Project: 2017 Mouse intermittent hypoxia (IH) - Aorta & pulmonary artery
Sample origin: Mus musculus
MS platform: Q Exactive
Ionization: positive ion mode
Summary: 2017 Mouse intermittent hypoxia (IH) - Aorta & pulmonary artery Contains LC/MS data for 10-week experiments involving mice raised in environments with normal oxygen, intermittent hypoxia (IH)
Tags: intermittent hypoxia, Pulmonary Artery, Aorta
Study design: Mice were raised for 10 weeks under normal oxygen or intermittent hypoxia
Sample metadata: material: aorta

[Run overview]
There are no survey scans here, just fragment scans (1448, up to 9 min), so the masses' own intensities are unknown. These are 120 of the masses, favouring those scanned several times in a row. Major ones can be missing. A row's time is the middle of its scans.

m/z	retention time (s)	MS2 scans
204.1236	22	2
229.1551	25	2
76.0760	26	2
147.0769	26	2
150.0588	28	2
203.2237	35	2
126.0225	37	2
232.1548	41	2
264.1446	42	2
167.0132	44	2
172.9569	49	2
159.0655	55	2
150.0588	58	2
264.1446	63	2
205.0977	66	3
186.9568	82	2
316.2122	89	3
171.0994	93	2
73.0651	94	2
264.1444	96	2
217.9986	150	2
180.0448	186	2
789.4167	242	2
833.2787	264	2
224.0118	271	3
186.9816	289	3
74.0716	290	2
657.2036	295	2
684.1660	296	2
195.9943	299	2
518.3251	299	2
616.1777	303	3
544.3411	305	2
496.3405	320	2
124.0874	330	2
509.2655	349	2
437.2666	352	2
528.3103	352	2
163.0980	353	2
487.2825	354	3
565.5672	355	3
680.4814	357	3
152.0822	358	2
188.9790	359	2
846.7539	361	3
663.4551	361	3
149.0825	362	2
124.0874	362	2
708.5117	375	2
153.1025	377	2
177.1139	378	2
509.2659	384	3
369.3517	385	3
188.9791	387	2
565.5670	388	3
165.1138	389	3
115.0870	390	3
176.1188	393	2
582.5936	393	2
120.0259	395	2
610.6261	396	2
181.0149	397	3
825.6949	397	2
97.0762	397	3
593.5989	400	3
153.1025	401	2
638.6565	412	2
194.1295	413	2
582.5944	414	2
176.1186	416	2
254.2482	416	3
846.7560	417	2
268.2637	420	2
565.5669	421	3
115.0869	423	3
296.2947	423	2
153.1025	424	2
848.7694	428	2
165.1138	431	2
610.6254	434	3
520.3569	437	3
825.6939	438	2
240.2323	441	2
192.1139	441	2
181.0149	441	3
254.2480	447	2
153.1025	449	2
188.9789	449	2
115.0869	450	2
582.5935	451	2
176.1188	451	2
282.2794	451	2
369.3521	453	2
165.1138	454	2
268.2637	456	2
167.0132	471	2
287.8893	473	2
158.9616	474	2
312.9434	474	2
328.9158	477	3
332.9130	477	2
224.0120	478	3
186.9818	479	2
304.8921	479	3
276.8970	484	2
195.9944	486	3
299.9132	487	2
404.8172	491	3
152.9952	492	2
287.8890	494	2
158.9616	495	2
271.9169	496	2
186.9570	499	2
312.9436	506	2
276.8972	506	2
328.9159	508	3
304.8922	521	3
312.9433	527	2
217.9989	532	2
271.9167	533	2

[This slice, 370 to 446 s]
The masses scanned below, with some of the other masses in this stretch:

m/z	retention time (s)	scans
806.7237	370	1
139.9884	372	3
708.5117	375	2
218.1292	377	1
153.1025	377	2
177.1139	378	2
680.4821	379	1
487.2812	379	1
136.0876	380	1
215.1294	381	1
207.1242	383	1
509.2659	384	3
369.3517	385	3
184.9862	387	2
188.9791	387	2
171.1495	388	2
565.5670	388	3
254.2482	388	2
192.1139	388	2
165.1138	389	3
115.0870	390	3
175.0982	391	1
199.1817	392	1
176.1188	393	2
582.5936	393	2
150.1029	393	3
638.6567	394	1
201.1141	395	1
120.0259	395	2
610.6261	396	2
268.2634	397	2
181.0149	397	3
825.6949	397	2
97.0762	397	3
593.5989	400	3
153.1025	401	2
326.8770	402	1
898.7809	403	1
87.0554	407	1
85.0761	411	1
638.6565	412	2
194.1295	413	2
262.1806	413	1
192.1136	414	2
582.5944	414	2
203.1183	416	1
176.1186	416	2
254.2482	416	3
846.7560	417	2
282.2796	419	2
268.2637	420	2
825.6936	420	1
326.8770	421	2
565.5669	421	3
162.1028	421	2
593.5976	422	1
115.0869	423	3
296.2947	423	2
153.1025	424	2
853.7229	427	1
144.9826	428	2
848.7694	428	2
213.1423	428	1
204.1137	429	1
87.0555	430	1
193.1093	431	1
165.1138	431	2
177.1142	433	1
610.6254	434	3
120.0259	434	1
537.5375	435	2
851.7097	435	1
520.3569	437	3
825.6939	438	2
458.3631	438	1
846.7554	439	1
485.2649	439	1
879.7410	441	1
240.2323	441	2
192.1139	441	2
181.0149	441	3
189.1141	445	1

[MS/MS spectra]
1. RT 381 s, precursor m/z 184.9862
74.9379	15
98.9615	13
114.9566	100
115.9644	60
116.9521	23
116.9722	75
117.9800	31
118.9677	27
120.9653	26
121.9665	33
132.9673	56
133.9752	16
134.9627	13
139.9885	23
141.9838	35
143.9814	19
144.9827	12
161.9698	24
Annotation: Likely inorganic or metal-containing ion.

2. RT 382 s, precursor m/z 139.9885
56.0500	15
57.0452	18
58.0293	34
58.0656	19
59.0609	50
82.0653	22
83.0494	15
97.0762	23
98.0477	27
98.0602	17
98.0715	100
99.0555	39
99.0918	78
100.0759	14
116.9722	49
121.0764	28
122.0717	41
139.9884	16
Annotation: No confident match or formula.

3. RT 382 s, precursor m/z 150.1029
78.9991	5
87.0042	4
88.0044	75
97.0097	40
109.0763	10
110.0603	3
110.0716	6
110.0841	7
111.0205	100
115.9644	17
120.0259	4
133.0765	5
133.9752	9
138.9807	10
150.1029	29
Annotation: Tentative composition C8H12N3+. May be an in-source fragment. Some main peaks are unassigned, so the spectrum may be mixed.

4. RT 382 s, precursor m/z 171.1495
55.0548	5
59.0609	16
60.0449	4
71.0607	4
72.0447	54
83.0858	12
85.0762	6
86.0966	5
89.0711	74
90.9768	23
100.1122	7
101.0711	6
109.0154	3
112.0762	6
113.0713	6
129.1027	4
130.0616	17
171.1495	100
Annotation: Likely formula C9H18N2O ([M+H]+, ion C9H19N2O+).
Assigned peaks:
171.1495 = C9H19N2O+ precursor
129.1027 = C6H13N2O+ loss of C3H6
113.0713 = C5H9N2O+ loss of C4H10
112.0762 = C6H10NO+ loss of C3H9N
101.0711 = C4H9N2O+ loss of C5H10
100.1122 = C6H14N+ loss of C3H5NO
89.0711 = C3H9N2O+ loss of C6H10
86.0966 = C5H12N+ loss of C4H7NO
85.0762 = C4H9N2+ loss of C5H10O
83.0858 = C6H11+ loss of C3H8N2O
72.0447 = C3H6NO+ loss of C6H13N
71.0607 = C3H7N2+
60.0449 = C2H6NO+
59.0609 = C2H7N2+
55.0548 = C4H7+
Possible structures for C9H18N2O [M+H]+ (probability):
3-Cyclohexyl-1,1-dimethylurea, CN(C)C(=O)NC1CCCCC1 (43%)
none of these (57%)

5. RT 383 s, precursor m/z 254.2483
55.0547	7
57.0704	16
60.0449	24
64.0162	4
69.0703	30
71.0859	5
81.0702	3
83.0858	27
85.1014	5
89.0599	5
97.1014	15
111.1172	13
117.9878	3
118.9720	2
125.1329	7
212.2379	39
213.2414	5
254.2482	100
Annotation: Likely formula C16H31NO ([M+H]+, ion C16H32NO+).
Assigned peaks:
254.2482 = C16H32NO+ precursor
212.2379 = C14H30N+ loss of C2H2O
125.1329 = C9H17+
111.1172 = C8H15+
97.1014 = C7H13+
85.1014 = C6H13+
83.0858 = C6H11+
81.0702 = C6H9+
71.0859 = C5H11+
69.0703 = C5H9+
60.0449 = C2H6NO+
57.0704 = C4H9+
55.0547 = C4H7+

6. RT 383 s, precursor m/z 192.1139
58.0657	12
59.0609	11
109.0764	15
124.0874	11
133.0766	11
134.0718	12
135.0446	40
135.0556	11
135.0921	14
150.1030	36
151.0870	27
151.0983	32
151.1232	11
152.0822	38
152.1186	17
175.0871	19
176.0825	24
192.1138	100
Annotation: Tentative composition C10H14N3O+. A better scan would help confirm this.
Assigned peaks:
192.1138 = C10H14N3O+ precursor
176.0825 = C9H10N3O+ loss of CH4
175.0871 = C10H11N2O+ loss of NH3
152.0822 = C7H10N3O+ loss of C3H4
151.0870 = C8H11N2O+ loss of C2H3N
150.1030 = C8H12N3+ loss of C2H2O
135.0921 = C8H11N2+ loss of C2H3NO
135.0556 = C7H7N2O+ loss of C3H7N
134.0718 = C7H8N3+ loss of C3H6O
133.0766 = C8H9N2+ loss of C2H5NO
124.0874 = C6H10N3+ loss of C4H4O
109.0764 = C6H9N2+ loss of C4H5NO
59.0609 = C2H7N2+
58.0657 = C3H8N+

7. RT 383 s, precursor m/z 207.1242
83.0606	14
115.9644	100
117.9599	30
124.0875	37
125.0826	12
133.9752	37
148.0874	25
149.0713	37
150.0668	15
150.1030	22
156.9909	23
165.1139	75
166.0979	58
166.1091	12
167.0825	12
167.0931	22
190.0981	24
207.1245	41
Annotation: Ion formula C10H15N4O+; adduct and structure open. This ion alone may not settle the call.
Assigned peaks:
207.1245 = C10H15N4O+ precursor
190.0981 = C10H12N3O+ loss of NH3
167.0931 = C7H11N4O+ loss of C3H4
166.0979 = C8H12N3O+ loss of C2H3N
165.1139 = C8H13N4+ loss of C2H2O
150.1030 = C8H12N3+ loss of C2H3NO
150.0668 = C7H8N3O+ loss of C3H7N
149.0713 = C8H9N2O+ loss of C2H6N2
148.0874 = C8H10N3+ loss of C2H5NO
125.0826 = C5H9N4+ loss of C5H6O
124.0875 = C6H10N3+ loss of C4H5NO
83.0606 = C4H7N2+

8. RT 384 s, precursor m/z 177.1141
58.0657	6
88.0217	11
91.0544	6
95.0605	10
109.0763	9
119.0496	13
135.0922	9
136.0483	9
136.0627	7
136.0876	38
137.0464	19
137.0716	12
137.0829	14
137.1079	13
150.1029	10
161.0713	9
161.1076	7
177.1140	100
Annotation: Tentative composition C9H13N4+. A better scan would help confirm this.
Assigned peaks:
177.1140 = C9H13N4+ precursor
150.1029 = C8H12N3+ loss of HCN
137.1079 = C8H13N2+ loss of CN2
137.0829 = C6H9N4+ loss of C3H4
136.0876 = C7H10N3+ loss of C2H3N
135.0922 = C8H11N2+ loss of CH2N2
109.0763 = C6H9N2+ loss of C3H4N2
95.0605 = C5H7N2+ loss of C4H6N2
91.0544 = C7H7+ loss of C2H6N4
58.0657 = C3H8N+

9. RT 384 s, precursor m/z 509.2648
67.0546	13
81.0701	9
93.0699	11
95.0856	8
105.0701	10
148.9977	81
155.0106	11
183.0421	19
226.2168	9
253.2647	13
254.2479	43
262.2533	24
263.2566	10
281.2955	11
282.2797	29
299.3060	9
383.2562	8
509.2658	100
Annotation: Tentative composition C25H43NaO7P+. This ion alone may not settle the call.
Assigned peaks:
509.2658 = C25H43NaO7P+ precursor
148.9977 = C2H7NaO4P+
105.0701 = C8H9+
95.0856 = C7H11+
93.0699 = C7H9+
81.0701 = C6H9+
67.0546 = C5H7+

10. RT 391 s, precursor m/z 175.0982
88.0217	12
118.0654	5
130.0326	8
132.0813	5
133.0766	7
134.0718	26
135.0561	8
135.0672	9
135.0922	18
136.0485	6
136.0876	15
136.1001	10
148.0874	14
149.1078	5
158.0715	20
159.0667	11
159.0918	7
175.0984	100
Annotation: Tentative composition C9H11N4+.
Assigned peaks:
175.0984 = C9H11N4+ precursor
159.0667 = C8H7N4+ loss of CH4
158.0715 = C9H8N3+ loss of NH3
148.0874 = C8H10N3+ loss of HCN
136.0876 = C7H10N3+ loss of C2HN
135.0922 = C8H11N2+ loss of CN2
135.0672 = C6H7N4+ loss of C3H4
134.0718 = C7H8N3+ loss of C2H3N
133.0766 = C8H9N2+ loss of CH2N2
118.0654 = C8H8N+ loss of CH3N3

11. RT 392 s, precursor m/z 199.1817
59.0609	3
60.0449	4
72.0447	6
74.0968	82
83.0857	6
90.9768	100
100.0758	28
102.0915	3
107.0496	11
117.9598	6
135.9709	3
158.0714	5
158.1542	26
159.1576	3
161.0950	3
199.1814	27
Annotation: Tentative composition C11H23N2O+.
Assigned peaks:
199.1814 = C11H23N2O+ precursor
158.1542 = C9H20NO+ loss of C2H3N
107.0496 = C7H7O+
100.0758 = C5H10NO+ loss of C6H13N
83.0857 = C6H11+
74.0968 = C4H12N+
72.0447 = C3H6NO+
60.0449 = C2H6NO+
Possible structures for C11H22N2O [M+H]+ (probability):
3-cyclohexyl-1,1-diethylurea, CCN(CC)C(=O)NC1CCCCC1 (49%)
none of these (51%)

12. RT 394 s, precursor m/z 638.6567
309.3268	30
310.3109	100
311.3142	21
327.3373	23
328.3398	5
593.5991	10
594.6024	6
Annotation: Formula candidates: C40H84N3O2+, score 0.11.

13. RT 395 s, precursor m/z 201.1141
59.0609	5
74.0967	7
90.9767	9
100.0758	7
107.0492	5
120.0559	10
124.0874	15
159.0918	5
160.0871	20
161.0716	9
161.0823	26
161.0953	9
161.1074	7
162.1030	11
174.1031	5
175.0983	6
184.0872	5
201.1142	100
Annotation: Tentative composition C11H13N4+. A better scan would help confirm this.
Assigned peaks:
201.1142 = C11H13N4+ precursor
184.0872 = C11H10N3+ loss of NH3
175.0983 = C9H11N4+ loss of C2H2
174.1031 = C10H12N3+ loss of HCN
162.1030 = C9H12N3+ loss of C2HN
161.1074 = C10H13N2+ loss of CN2
161.0953 = C9H11N3+•
161.0823 = C8H9N4+ loss of C3H4
160.0871 = C9H10N3+ loss of C2H3N
159.0918 = C10H11N2+ loss of CH2N2
124.0874 = C6H10N3+ loss of C5H3N
120.0559 = C6H6N3+ loss of C5H7N
59.0609 = C2H7N2+

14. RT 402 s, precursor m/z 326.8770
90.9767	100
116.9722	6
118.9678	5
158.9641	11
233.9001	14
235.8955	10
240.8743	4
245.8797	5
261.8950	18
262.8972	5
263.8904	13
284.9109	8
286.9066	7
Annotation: Likely inorganic or metal-containing ion.

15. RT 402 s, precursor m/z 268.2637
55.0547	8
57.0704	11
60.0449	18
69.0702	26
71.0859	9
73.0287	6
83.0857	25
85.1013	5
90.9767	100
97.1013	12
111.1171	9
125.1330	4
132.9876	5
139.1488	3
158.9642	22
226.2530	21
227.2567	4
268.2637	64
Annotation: Tentative composition C17H34NO+.

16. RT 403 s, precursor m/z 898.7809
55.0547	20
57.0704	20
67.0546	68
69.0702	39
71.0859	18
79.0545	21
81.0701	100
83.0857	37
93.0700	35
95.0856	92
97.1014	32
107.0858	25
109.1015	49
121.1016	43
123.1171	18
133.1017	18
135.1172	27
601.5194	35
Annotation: Tentative composition C57H104NO6+.
Assigned peaks:
601.5194 = C39H69O4+
135.1172 = C10H15+
133.1017 = C10H13+
123.1171 = C9H15+
121.1016 = C9H13+
109.1015 = C8H13+
107.0858 = C8H11+
97.1014 = C7H13+
95.0856 = C7H11+
93.0700 = C7H9+
83.0857 = C6H11+
81.0701 = C6H9+
79.0545 = C6H7+
71.0859 = C5H11+
69.0702 = C5H9+
67.0546 = C5H7+
57.0704 = C4H9+
55.0547 = C4H7+

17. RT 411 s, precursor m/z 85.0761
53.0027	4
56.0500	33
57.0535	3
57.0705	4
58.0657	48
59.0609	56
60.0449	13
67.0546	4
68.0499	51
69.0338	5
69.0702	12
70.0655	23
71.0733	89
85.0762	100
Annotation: Ion formula C4H9N2+; adduct and structure open.
Assigned peaks:
85.0762 = C4H9N2+ precursor
68.0499 = C4H6N+ loss of NH3
59.0609 = C2H7N2+ loss of C2H2
58.0657 = C3H8N+ loss of HCN
56.0500 = C3H6N+ loss of CH3N

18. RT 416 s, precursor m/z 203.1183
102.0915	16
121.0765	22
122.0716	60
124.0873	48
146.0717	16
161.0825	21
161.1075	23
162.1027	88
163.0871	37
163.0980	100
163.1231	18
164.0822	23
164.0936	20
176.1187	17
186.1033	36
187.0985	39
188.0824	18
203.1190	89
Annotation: Tentative composition C12H15N2O+. This spectrum alone may not be enough to confirm it.

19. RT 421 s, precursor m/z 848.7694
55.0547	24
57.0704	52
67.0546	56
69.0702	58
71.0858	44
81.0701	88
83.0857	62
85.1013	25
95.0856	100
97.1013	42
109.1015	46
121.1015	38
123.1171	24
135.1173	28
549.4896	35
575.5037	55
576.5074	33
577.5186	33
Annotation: [M+NH4]+ of TG 50:2, C53H98O6 (rule-based lipid annotation).
Assigned peaks:
577.5186 = C37H69O4+
575.5037 = C37H67O4+
549.4896 = C35H65O4+
135.1173 = C10H15+
123.1171 = C9H15+
121.1015 = C9H13+
109.1015 = C8H13+
97.1013 = C7H13+
95.0856 = C7H11+
85.1013 = C6H13+
83.0857 = C6H11+
81.0701 = C6H9+
71.0858 = C5H11+
69.0702 = C5H9+
67.0546 = C5H7+
57.0704 = C4H9+
55.0547 = C4H7+

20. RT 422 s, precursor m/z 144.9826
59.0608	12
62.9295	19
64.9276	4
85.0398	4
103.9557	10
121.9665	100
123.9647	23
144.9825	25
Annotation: Likely inorganic or metal-containing ion.

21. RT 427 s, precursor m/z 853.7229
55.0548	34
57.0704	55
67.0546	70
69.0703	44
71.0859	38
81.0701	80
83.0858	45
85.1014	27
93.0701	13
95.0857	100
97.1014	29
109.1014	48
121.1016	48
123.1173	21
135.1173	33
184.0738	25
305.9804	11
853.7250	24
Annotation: Elutes with scan 19, and the two masses fit one molecule, C53H98O6, as [M+NH4]+ there and [M+Na]+ here. So this ion is probably C53H98NaO6+.
Assigned peaks:
853.7250 = C53H98NaO6+ precursor
135.1173 = C10H15+
123.1173 = C9H15+
121.1016 = C9H13+
109.1014 = C8H13+
97.1014 = C7H13+
95.0857 = C7H11+
93.0701 = C7H9+
85.1014 = C6H13+
83.0858 = C6H11+
81.0701 = C6H9+
71.0859 = C5H11+
69.0703 = C5H9+
67.0546 = C5H7+
57.0704 = C4H9+
55.0548 = C4H7+

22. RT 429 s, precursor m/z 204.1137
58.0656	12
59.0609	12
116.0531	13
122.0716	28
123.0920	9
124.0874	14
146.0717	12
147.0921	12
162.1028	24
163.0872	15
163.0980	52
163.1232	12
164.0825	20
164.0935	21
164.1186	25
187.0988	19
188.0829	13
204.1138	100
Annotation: Tentative composition C11H14N3O+. This spectrum alone may not be enough to confirm it.
Assigned peaks:
204.1138 = C11H14N3O+ precursor
188.0829 = C10H10N3O+ loss of CH4
164.0825 = C8H10N3O+ loss of C3H4
163.0872 = C9H11N2O+ loss of C2H3N
162.1028 = C9H12N3+ loss of C2H2O
147.0921 = C9H11N2+ loss of C2H3NO
146.0717 = C8H8N3+ loss of C3H6O
124.0874 = C6H10N3+ loss of C5H4O
123.0920 = C7H11N2+ loss of C4H3NO
122.0716 = C6H8N3+ loss of C5H6O
59.0609 = C2H7N2+
58.0656 = C3H8N+

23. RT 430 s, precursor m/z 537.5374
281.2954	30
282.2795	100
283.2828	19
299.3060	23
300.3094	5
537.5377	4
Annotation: Tentatively N-[2-(hexadecanoylamino)ethyl]hexadecanamide, CCCCCCCCCCCCCCCC(=O)NCCNC(=O)CCCCCCCCCCCCCCC or a related isomer (C34H68N2O2, [M+H]+). Class: Fatty Acyls.
Assigned peaks:
537.5377 = C34H69N2O2+ precursor
299.3060 = C18H39N2O+
282.2795 = C18H36NO+
281.2954 = C18H37N2+

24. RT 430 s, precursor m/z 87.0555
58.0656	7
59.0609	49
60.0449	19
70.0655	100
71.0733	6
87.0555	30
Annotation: Likely formula C3H6N2O ([M+H]+, ion C3H7N2O+).

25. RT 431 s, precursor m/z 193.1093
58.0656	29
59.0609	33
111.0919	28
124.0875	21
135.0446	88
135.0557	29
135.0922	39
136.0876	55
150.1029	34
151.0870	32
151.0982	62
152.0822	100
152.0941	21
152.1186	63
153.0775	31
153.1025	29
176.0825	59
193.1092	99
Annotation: Precursor loses NH3 to 176.0825, C2H2O to 151.0982, HNCO to 150.1029. Small ions: 151.0870 C8H11N2O+, 150.1029 C8H12N3+, 135.0922 C8H11N2+, 111.0919 C6H11N2+, 59.0609 C2H7N2+, 58.0656 C3H8N+.

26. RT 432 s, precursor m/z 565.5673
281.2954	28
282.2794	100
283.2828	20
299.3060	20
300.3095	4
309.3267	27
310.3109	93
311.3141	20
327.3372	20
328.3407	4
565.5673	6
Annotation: Likely N-[2-(hexadecanoylamino)ethyl]octadecanamide, CCCCCCCCCCCCCCCCCC(=O)NCCNC(=O)CCCCCCCCCCCCCCC or a close isomer (C36H72N2O2, [M+H]+). Class: Fatty Acyls.
Assigned peaks:
565.5673 = C36H73N2O2+ precursor
327.3372 = C20H43N2O+
310.3109 = C20H40NO+
309.3267 = C20H41N2+
299.3060 = C18H39N2O+
282.2794 = C18H36NO+
281.2954 = C18H37N2+

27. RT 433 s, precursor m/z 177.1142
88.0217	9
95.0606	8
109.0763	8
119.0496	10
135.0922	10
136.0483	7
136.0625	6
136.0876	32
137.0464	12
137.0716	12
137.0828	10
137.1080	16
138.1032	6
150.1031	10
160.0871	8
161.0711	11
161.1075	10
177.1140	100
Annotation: Tentative composition C9H13N4+. A better scan would help confirm this.
Assigned peaks:
177.1140 = C9H13N4+ precursor
160.0871 = C9H10N3+ loss of NH3
150.1031 = C8H12N3+ loss of HCN
138.1032 = C7H12N3+ loss of C2HN
137.1080 = C8H13N2+ loss of CN2
137.0828 = C6H9N4+ loss of C3H4
136.0876 = C7H10N3+ loss of C2H3N
135.0922 = C8H11N2+ loss of CH2N2
109.0763 = C6H9N2+ loss of C3H4N2
95.0606 = C5H7N2+ loss of C4H6N2

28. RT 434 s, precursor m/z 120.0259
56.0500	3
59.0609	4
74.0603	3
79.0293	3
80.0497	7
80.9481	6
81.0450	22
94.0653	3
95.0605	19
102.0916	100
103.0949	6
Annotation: No confident match or formula.

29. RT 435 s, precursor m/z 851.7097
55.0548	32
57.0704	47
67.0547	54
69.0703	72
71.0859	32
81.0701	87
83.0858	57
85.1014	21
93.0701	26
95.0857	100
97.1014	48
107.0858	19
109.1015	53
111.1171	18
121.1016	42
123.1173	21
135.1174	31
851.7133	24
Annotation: Tentative composition C53H96NaO6+.
Assigned peaks:
851.7133 = C53H96NaO6+ precursor
135.1174 = C10H15+
123.1173 = C9H15+
121.1016 = C9H13+
111.1171 = C8H15+
109.1015 = C8H13+
107.0858 = C8H11+
97.1014 = C7H13+
95.0857 = C7H11+
93.0701 = C7H9+
85.1014 = C6H13+
83.0858 = C6H11+
81.0701 = C6H9+
71.0859 = C5H11+
69.0703 = C5H9+
67.0547 = C5H7+
57.0704 = C4H9+
55.0548 = C4H7+

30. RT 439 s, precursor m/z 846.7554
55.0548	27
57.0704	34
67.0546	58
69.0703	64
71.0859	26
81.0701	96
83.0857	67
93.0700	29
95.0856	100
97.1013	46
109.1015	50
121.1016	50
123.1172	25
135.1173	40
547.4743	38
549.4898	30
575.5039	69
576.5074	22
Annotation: triacylglycerol; TG 50:3; C53H96O6; [M+NH4]+.
Assigned peaks:
575.5039 = C37H67O4+
549.4898 = C35H65O4+
547.4743 = C35H63O4+
135.1173 = C10H15+
123.1172 = C9H15+
121.1016 = C9H13+
109.1015 = C8H13+
97.1013 = C7H13+
95.0856 = C7H11+
93.0700 = C7H9+
83.0857 = C6H11+
81.0701 = C6H9+
71.0859 = C5H11+
69.0703 = C5H9+
67.0546 = C5H7+
57.0704 = C4H9+
55.0548 = C4H7+

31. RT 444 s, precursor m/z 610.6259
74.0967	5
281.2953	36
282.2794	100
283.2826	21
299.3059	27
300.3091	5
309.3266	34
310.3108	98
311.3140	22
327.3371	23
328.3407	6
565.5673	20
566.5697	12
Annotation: Precursor loses C2H7N to 565.5673. Formula candidates: C38H80N3O2+, score 0.81. Top candidate: [M+H]+ of C38H79N3O2. Assuming C38H80N3O2+: peaks explained: 565.5673 C36H73N2O2+, 327.3371 C20H43N2O+, 310.3108 C20H40NO+, 309.3266 C20H41N2+, 299.3059 C18H39N2O+, 282.2794 C18H36NO+, 281.2953 C18H37N2+, 74.0967 C4H12N+.

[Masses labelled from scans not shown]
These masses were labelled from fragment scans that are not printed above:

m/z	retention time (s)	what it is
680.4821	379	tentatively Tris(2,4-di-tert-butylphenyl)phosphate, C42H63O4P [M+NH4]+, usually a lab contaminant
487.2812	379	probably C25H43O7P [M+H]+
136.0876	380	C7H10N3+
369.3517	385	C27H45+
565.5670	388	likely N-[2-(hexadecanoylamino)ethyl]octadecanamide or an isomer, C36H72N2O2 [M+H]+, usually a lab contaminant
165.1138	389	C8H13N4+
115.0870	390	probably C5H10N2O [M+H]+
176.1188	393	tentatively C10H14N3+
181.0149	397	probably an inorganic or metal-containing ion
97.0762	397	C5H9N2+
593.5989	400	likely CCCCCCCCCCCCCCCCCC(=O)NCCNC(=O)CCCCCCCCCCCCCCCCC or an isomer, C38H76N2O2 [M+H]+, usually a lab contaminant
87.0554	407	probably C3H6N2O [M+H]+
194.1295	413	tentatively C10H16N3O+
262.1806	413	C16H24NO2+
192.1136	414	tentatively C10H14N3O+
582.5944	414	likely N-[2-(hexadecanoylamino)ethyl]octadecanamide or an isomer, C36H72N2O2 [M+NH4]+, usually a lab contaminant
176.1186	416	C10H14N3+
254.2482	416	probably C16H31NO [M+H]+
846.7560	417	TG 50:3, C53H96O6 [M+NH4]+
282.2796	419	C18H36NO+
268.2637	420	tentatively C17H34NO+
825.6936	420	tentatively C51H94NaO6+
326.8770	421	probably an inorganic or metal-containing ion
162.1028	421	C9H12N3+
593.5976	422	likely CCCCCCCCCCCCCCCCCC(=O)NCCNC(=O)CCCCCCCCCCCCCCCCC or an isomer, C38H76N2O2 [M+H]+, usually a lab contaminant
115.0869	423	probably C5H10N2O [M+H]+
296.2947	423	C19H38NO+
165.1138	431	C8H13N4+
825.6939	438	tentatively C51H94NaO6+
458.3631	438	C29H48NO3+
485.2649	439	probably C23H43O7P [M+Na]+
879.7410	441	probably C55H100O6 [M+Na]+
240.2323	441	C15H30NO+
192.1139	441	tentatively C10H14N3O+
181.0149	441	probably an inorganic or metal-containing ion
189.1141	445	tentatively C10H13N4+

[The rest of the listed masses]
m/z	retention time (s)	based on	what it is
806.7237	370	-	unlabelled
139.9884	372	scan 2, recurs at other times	unlabelled (perhaps background, or a peak's tail)
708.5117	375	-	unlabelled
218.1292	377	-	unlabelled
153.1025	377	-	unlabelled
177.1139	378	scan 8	tentatively C9H13N4+
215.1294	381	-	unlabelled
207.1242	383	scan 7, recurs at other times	probably C10H15N4O+ (perhaps background, or a peak's tail)
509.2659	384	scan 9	tentatively C25H43NaO7P+
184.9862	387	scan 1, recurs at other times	probably an inorganic or metal-containing ion (perhaps background, or a peak's tail)
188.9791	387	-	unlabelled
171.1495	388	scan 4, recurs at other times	probably C9H18N2O [M+H]+ (perhaps background, or a peak's tail)
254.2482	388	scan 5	probably C16H31NO [M+H]+
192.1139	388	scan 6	tentatively C10H14N3O+
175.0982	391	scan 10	tentatively C9H11N4+
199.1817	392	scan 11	tentatively C11H23N2O+
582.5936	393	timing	probably [M+NH4]+ of the molecule that gives 565.5670 (likely N-[2-(hexadecanoylamino)ethyl]octadecanamide or an isomer), usually a lab contaminant
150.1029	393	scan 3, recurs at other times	tentatively C8H12N3+ (the spectrum may be mixed) (perhaps background, or a peak's tail)
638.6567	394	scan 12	unlabelled
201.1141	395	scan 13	tentatively C11H13N4+
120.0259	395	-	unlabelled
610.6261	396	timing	probably [M+NH4]+ of the molecule that gives 593.5989 (C38H76N2O2), usually a lab contaminant
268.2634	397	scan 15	tentatively C17H34NO+
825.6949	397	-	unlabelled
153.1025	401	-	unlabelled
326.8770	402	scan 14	probably an inorganic or metal-containing ion
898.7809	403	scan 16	tentatively C57H104NO6+
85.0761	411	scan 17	C4H9N2+
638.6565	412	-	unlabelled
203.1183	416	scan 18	tentatively C12H15N2O+
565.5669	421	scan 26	likely N-[2-(hexadecanoylamino)ethyl]octadecanamide or an isomer, C36H72N2O2 [M+H]+, usually a lab contaminant
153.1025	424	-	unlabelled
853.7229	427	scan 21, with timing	probably [M+Na]+ of the molecule that gives 848.7694 (TG 50:2)
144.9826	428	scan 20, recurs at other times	probably an inorganic or metal-containing ion (perhaps background, or a peak's tail)
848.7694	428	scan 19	TG 50:2, C53H98O6 [M+NH4]+
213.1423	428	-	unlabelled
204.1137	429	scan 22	tentatively C11H14N3O+
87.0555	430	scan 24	probably C3H6N2O [M+H]+
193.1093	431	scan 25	unlabelled
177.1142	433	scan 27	tentatively C9H13N4+
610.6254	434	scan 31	unlabelled
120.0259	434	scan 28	unlabelled
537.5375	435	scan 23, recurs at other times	tentatively N-[2-(hexadecanoylamino)ethyl]hexadecanamide or an isomer, C34H68N2O2 [M+H]+, usually a lab contaminant (perhaps background, or a peak's tail)
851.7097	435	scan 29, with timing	probably [M+Na]+ of the molecule that gives 846.7554 (TG 50:3)
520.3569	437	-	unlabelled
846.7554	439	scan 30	TG 50:3, C53H96O6 [M+NH4]+

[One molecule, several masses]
- At 388 s, 2 masses probably come from one molecule, likely N-[2-(hexadecanoylamino)ethyl]octadecanamide or an isomer (C36H72N2O2), usually a lab contaminant: 565.5670 [M+H]+ and 582.5936 [M+NH4]+.
- At 400 s, 2 masses probably come from one molecule, likely CCCCCCCCCCCCCCCCCC(=O)NCCNC(=O)CCCCCCCCCCCCCCCCC or an isomer (C38H76N2O2), usually a lab contaminant: 593.5989 [M+H]+ and 610.6261 [M+NH4]+.
- At 428 s, 2 masses probably come from one molecule, TG 50:2 (C53H98O6): 848.7694 [M+NH4]+ and 853.7229 [M+Na]+.
- At 439 s, 2 masses probably come from one molecule, TG 50:3 (C53H96O6): 846.7554 [M+NH4]+ and 851.7097 [M+Na]+.